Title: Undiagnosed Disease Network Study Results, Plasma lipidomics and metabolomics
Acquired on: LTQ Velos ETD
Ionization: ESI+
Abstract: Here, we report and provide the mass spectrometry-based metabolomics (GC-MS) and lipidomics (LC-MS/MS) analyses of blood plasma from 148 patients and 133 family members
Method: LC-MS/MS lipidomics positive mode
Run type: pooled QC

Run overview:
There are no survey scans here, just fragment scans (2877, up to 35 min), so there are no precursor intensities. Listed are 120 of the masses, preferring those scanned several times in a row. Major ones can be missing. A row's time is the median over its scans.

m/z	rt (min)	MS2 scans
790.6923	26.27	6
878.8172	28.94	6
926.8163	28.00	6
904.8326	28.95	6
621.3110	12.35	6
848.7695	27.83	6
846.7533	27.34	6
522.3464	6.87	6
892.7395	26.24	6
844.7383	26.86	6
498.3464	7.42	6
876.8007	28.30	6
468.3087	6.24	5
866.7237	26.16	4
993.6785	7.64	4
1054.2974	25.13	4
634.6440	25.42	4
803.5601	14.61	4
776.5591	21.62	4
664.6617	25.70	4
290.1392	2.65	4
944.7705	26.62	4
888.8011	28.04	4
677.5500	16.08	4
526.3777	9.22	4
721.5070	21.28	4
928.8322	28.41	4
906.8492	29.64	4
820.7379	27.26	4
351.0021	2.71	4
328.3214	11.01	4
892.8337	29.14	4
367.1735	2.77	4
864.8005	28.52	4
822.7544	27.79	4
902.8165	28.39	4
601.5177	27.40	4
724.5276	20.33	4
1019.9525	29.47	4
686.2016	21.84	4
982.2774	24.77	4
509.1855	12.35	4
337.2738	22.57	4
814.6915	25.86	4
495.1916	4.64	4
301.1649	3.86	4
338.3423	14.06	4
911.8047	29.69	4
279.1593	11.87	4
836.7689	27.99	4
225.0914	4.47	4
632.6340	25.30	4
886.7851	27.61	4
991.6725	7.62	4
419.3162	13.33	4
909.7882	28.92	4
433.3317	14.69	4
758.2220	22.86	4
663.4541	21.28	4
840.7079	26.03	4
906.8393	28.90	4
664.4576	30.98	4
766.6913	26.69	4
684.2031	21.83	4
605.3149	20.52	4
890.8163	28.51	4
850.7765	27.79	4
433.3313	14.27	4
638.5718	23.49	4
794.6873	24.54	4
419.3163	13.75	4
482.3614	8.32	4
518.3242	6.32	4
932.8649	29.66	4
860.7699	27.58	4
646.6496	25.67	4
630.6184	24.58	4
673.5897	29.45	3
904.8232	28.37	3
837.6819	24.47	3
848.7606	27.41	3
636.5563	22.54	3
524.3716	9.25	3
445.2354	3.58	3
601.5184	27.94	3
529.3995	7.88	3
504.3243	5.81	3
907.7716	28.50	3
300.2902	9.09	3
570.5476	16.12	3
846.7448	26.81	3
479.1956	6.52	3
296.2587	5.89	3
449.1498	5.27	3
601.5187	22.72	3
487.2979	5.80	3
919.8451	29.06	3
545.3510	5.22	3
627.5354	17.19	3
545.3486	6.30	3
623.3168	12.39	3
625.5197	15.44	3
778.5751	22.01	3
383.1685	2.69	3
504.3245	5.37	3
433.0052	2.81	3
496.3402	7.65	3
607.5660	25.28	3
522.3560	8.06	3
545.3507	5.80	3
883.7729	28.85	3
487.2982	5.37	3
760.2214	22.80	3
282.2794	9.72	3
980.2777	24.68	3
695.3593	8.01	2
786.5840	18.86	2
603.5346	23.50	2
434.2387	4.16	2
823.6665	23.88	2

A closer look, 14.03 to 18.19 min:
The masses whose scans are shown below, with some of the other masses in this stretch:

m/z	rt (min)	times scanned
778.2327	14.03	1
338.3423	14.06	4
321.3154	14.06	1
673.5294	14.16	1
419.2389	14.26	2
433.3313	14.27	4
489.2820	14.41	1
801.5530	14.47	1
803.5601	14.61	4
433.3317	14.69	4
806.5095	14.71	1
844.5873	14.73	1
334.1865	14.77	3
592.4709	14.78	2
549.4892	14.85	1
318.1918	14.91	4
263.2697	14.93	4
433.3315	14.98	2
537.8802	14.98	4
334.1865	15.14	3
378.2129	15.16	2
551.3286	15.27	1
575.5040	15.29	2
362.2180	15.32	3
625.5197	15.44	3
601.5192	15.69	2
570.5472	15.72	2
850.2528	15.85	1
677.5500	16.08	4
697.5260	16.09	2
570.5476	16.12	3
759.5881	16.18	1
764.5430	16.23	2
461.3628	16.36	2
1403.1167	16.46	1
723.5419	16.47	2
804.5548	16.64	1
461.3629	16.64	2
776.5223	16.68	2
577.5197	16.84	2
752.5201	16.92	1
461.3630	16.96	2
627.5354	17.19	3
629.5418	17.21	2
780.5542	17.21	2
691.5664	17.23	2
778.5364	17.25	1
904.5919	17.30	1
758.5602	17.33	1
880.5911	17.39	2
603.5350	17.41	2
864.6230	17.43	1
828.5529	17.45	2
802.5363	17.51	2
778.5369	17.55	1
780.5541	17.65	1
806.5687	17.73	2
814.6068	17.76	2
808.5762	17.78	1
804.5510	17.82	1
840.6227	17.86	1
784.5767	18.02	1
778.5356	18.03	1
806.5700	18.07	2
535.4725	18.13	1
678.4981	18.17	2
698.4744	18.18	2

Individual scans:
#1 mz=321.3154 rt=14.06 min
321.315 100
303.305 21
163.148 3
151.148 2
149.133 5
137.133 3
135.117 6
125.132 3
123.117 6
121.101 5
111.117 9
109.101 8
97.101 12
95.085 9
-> Level 3: related to the [M+H-H2O]+ ion of Lactobacillic acid, CCCCCCC1CC1CCCCCCCCCC(=O)O, with +C3H6 (+42.0470 Da). Ion formula C22H41O+.
Peak assignments:
- 95.085: C7H11+
- 97.101: C7H13+
- 109.101: C8H13+
- 111.117: C8H15+
- 121.101: C9H13+
- 123.117: C9H15+ (loss of C13H26O)
- 125.132: C9H17+ (loss of C13H24O)
- 135.117: C10H15+ (loss of C12H26O)
- 137.133: C10H17+ (loss of C12H24O)
- 149.133: C11H17+ (loss of C11H24O)
- 151.148: C11H19+ (loss of C11H22O)
- 163.148: C12H19+ (loss of C10H22O)
- 303.305: C22H39+ (loss of H2O)
- 321.315: C22H41O+ precursor

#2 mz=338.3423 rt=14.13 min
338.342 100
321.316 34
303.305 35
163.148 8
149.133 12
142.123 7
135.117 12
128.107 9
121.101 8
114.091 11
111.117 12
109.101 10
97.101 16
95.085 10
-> [M+H]+ of FA 22:1 amide, C22H43NO; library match, given at the level the spectrum supports.
Peak assignments:
- 97.101: C7H13+
- 109.101: C8H13+
- 111.117: C8H15+
- 114.091: C6H12NO+
- 121.101: C9H13+
- 128.107: C7H14NO+
- 135.117: C10H15+
- 142.123: C8H16NO+ (loss of C14H28)
- 149.133: C11H17+
- 163.148: C12H19+
- 303.305: C22H39+ (loss of H2O + NH3)
- 321.316: C22H41O+ (loss of NH3)
- 338.342: C22H44NO+ precursor

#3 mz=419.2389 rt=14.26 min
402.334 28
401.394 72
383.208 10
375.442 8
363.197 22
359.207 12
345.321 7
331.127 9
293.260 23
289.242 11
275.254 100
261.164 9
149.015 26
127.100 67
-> Best ion formula, uncertain: C22H36NaO6+. A better scan would help confirm this. Much of the strong signal is not assigned to this ion.

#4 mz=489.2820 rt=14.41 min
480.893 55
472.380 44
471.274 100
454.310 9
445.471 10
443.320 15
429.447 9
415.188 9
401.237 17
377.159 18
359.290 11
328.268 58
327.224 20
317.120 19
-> Best ion formula, uncertain: C26H42NaO7+.

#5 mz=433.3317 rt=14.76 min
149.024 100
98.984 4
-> Tentatively 2-O-(6-methylheptyl) 1-O-undecyl benzene-1,2-dicarboxylate, CCCCCCCCCCCOC(=O)c1ccccc1C(=O)OCCCCCC(C)C or a related isomer (C27H44O4, [M+H]+).
Peak assignments:
- 149.024: C8H5O3+

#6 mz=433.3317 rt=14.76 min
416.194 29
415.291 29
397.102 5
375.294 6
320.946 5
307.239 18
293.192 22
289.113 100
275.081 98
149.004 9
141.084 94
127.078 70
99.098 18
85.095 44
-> Best ion formula, uncertain: C27H45O4+. A better scan would help confirm this. Much of the strong signal is not assigned to this ion.

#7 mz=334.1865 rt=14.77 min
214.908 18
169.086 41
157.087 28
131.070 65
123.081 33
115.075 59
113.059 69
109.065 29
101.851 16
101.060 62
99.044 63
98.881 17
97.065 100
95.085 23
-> Best ion formula, uncertain: C15H28NO7+. The call may need more than this one scan.
Peak assignments:
- 95.085: C7H11+
- 97.065: C6H9O+
- 99.044: C5H7O2+
- 101.060: C5H9O2+
- 109.065: C7H9O+
- 113.059: C6H9O2+
- 115.075: C6H11O2+
- 123.081: C8H11O+
- 131.070: C6H11O3+
- 157.087: C8H13O3+ (loss of C7H15NO4)
- 169.086: C9H13O3+ (loss of C6H15NO4)

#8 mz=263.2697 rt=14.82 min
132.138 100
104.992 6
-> Best ion formula, uncertain: C14H35N2O2+.
Peak assignments:
- 132.138: C7H18NO+ (loss of C7H17NO)

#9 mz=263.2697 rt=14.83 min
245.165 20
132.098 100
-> Best ion formula, uncertain: C14H35N2O2+. A better scan would help confirm this. Much of the strong signal is not assigned to this ion.

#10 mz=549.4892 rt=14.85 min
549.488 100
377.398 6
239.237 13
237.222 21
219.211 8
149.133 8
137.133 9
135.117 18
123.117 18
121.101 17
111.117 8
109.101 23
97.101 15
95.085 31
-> Likely formula C35H66O5 ([M+H-H2O]+, ion C35H65O4+).
Peak assignments:
- 95.085: C7H11+
- 97.101: C7H13+
- 109.101: C8H13+
- 111.117: C8H15+
- 121.101: C9H13+
- 123.117: C9H15+
- 135.117: C10H15+
- 137.133: C10H17+
- 149.133: C11H17+
- 219.211: C16H27+
- 237.222: C16H29O+
- 239.237: C16H31O+
- 549.488: C35H65O4+ precursor

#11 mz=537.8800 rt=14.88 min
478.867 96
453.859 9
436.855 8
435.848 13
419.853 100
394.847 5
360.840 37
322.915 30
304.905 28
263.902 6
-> Reads as inorganic or metal-containing ion.

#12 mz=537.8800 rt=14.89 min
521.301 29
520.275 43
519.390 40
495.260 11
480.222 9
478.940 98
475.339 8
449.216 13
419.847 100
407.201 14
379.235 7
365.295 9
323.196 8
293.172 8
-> Reads as inorganic or metal-containing ion. A better scan would help confirm this.

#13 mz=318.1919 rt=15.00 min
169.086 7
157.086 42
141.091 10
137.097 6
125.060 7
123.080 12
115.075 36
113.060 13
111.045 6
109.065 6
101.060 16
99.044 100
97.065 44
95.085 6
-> Likely formula C15H24O6 ([M+NH4]+, ion C15H28NO6+).
Peak assignments:
- 95.085: C7H11+
- 97.065: C6H9O+
- 99.044: C5H7O2+
- 101.060: C5H9O2+
- 109.065: C7H9O+
- 111.045: C6H7O2+
- 113.060: C6H9O2+
- 115.075: C6H11O2+
- 123.080: C8H11O+ (loss of C7H17NO5)
- 125.060: C7H9O2+ (loss of C8H19NO4)
- 137.097: C9H13O+ (loss of C6H15NO5)
- 141.091: C8H13O2+ (loss of C7H15NO4)
- 157.086: C8H13O3+ (loss of C7H15NO3)
- 169.086: C9H13O3+ (loss of C6H15NO3)
Candidates for C15H24O6 [M+NH4]+, with the chance of each:
- CC=COC1C(C2COC(C)(C)O2)OC2OC(C)(C)OC21, p=11%
- not listed, p=89%

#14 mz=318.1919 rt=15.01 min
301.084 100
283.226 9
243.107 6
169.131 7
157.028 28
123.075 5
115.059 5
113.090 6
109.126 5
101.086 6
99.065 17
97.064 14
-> Composition C15H28NO6+; not identified further. A better scan would help confirm this. Much of the strong signal is not assigned to this ion.

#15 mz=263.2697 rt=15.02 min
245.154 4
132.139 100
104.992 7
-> Best ion formula, uncertain: C14H35N2O2+.
Peak assignments:
- 132.139: C7H18NO+ (loss of C7H17NO)

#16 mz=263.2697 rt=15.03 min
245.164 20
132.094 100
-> Best ion formula, uncertain: C14H35N2O2+. A better scan would help confirm this.

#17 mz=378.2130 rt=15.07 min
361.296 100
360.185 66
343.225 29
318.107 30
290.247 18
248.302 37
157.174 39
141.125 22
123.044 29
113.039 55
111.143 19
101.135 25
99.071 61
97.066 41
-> By mass alone: 123.044 C7H7O2+, 113.039 C9H5+.

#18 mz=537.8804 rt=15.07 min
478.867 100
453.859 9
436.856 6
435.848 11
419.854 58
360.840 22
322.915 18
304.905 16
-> Reads as inorganic or metal-containing ion.

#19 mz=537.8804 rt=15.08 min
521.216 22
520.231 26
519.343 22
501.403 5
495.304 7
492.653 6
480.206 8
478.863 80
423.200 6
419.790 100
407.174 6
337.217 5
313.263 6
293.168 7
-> Reads as inorganic or metal-containing ion. A better scan would help confirm this.

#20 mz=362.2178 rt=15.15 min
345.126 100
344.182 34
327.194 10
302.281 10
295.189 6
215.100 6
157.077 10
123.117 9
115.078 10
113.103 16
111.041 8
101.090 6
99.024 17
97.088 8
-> Composition C17H32NO7+; not identified further. A better scan would help confirm this.

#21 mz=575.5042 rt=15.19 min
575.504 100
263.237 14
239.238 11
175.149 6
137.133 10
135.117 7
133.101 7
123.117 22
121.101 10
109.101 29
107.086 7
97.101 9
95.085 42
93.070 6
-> Composition C37H67O4+; not identified further.
Peak assignments:
- 93.070: C7H9+
- 95.085: C7H11+
- 97.101: C7H13+
- 107.086: C8H11+
- 109.101: C8H13+
- 121.101: C9H13+
- 123.117: C9H15+
- 133.101: C10H13+
- 135.117: C10H15+
- 137.133: C10H17+
- 175.149: C13H19+
- 239.238: C16H31O+
- 263.237: C18H31O+
- 575.504: C37H67O4+ precursor

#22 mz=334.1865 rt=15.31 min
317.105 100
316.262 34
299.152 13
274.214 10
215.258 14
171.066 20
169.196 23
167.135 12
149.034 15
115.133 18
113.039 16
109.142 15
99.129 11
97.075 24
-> By mass alone: 113.039 C9H5+.

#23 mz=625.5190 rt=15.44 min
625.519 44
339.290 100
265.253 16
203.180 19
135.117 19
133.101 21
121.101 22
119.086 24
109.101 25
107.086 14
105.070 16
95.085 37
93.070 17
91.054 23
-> Likely formula C41H70O5 ([M+H-H2O]+, ion C41H69O4+).
Peak assignments:
- 91.054: C7H7+
- 93.070: C7H9+
- 95.085: C7H11+
- 105.070: C8H9+
- 107.086: C8H11+
- 109.101: C8H13+
- 119.086: C9H11+
- 121.101: C9H13+
- 133.101: C10H13+
- 135.117: C10H15+
- 203.180: C15H23+
- 265.253: C18H33O+
- 339.290: C21H39O3+
- 625.519: C41H69O4+ precursor

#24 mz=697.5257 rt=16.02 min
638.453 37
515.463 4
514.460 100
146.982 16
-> [M+Na]+ of SM 32:1;O2, C37H75N2O6P.
Peak assignments:
- 146.982: C2H5NaO4P+
- 514.460: C32H61NNaO2+ (loss of C5H14NO4P)
- 638.453: C34H66NNaO6P+ (loss of C3H9N)

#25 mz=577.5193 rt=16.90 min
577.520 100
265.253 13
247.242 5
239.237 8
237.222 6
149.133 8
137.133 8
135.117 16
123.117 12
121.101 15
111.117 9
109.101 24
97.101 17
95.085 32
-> Composition C37H69O4+; not identified further.
Peak assignments:
- 95.085: C7H11+
- 97.101: C7H13+
- 109.101: C8H13+
- 111.117: C8H15+
- 121.101: C9H13+
- 123.117: C9H15+
- 135.117: C10H15+
- 137.133: C10H17+
- 149.133: C11H17+
- 237.222: C16H29O+
- 239.237: C16H31O+
- 247.242: C18H31+
- 265.253: C18H33O+
- 577.520: C37H69O4+ precursor

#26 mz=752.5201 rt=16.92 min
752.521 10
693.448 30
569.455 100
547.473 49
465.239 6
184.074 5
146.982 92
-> Likely formula C40H76NO8P ([M+Na]+, ion C40H76NNaO8P+). Class: Glycerophospholipids.
Peak assignments:
- 146.982: C2H5NaO4P+
- 465.239: C23H39NaO6P+
- 547.473: C35H63O4+
- 693.448: C37H67NaO8P+ (loss of C3H9N)
- 752.521: C40H76NNaO8P+ precursor

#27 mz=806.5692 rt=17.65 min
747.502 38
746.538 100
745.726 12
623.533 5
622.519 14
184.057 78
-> Best ion formula, uncertain: C46H81NO8P+. A better scan would help confirm this.

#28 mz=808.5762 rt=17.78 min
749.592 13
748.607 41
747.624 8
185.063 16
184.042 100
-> Best ion formula, uncertain: C46H81NO8P+. The selected precursor is its M+2 isotope peak.

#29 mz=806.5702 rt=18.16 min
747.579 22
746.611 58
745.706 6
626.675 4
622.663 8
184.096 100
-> Best ion formula, uncertain: C46H81NO8P+.

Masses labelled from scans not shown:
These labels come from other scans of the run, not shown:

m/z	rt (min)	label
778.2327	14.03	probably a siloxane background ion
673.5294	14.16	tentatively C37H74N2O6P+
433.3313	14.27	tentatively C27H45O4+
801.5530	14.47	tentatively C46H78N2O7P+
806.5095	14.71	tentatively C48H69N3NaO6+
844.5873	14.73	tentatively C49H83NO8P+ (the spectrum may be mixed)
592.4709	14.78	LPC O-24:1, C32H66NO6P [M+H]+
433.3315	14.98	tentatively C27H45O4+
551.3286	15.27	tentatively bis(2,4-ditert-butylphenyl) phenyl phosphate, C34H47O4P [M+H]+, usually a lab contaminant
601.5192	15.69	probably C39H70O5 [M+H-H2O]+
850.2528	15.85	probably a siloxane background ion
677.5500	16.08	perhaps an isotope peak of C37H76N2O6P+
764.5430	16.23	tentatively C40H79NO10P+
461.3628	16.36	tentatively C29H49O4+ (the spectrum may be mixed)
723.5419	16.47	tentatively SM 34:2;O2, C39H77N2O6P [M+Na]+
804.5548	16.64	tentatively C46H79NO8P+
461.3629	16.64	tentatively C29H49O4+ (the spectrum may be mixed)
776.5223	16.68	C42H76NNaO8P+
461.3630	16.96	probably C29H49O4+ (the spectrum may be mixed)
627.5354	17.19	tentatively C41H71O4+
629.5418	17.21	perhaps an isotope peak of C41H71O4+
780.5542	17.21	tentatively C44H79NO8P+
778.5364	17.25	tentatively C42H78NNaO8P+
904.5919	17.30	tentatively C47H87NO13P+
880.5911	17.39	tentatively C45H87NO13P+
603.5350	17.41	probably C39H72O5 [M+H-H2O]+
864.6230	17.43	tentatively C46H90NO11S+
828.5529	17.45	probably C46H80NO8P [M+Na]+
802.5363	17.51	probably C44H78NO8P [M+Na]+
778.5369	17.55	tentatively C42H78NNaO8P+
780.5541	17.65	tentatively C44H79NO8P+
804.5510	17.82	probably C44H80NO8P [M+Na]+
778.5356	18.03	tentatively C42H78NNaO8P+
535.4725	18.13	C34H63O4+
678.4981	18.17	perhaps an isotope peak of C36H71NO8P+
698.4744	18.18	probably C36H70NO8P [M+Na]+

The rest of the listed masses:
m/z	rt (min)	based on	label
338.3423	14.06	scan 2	putatively FA 22:1 amide, C22H43NO [M+H]+, usually a lab contaminant
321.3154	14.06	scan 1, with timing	probably [M+H-NH3]+ of the molecule that gives 338.3423 (putatively FA 22:1 amide), usually a lab contaminant
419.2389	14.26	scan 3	tentatively C22H36NaO6+ (the spectrum may be mixed)
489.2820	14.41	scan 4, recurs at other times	tentatively C26H42NaO7+ (perhaps background, or a peak's tail)
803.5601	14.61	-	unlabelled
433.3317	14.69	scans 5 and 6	tentatively 2-O-(6-methylheptyl) 1-O-undecyl benzene-1,2-dicarboxylate or an isomer, C27H44O4 [M+H]+, usually a lab contaminant
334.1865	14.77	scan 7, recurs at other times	tentatively C15H28NO7+ (perhaps background, or a peak's tail)
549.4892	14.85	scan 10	probably C35H66O5 [M+H-H2O]+
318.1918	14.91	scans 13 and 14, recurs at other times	probably C15H24O6 [M+NH4]+ (perhaps background, or a peak's tail)
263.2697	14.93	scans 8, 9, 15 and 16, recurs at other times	tentatively C14H35N2O2+ (perhaps background, or a peak's tail)
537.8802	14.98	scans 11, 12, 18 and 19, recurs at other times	probably an inorganic or metal-containing ion (perhaps background, or a peak's tail)
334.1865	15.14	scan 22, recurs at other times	unlabelled (perhaps background, or a peak's tail)
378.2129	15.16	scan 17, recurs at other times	unlabelled (perhaps background, or a peak's tail)
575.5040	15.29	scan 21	C37H67O4+
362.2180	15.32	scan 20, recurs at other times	probably C17H32NO7+ (perhaps background, or a peak's tail)
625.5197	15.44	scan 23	probably C41H70O5 [M+H-H2O]+
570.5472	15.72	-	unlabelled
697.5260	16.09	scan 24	SM 32:1;O2, C37H75N2O6P [M+Na]+
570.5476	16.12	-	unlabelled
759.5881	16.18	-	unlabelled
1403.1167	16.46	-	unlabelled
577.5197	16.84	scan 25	C37H69O4+
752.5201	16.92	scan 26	probably C40H76NO8P [M+Na]+
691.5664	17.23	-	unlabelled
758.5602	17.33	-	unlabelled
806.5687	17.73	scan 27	tentatively C46H81NO8P+
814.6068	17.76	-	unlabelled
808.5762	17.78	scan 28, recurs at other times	perhaps an isotope peak of C46H81NO8P+ (perhaps background, or a peak's tail)
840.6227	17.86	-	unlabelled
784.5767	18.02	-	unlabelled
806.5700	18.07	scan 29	tentatively C46H81NO8P+

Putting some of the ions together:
- At 14.06 min, 2 masses probably come from one molecule, putatively FA 22:1 amide (C22H43NO), usually a lab contaminant: 338.3423 [M+H]+ and 321.3154 [M+H-NH3]+.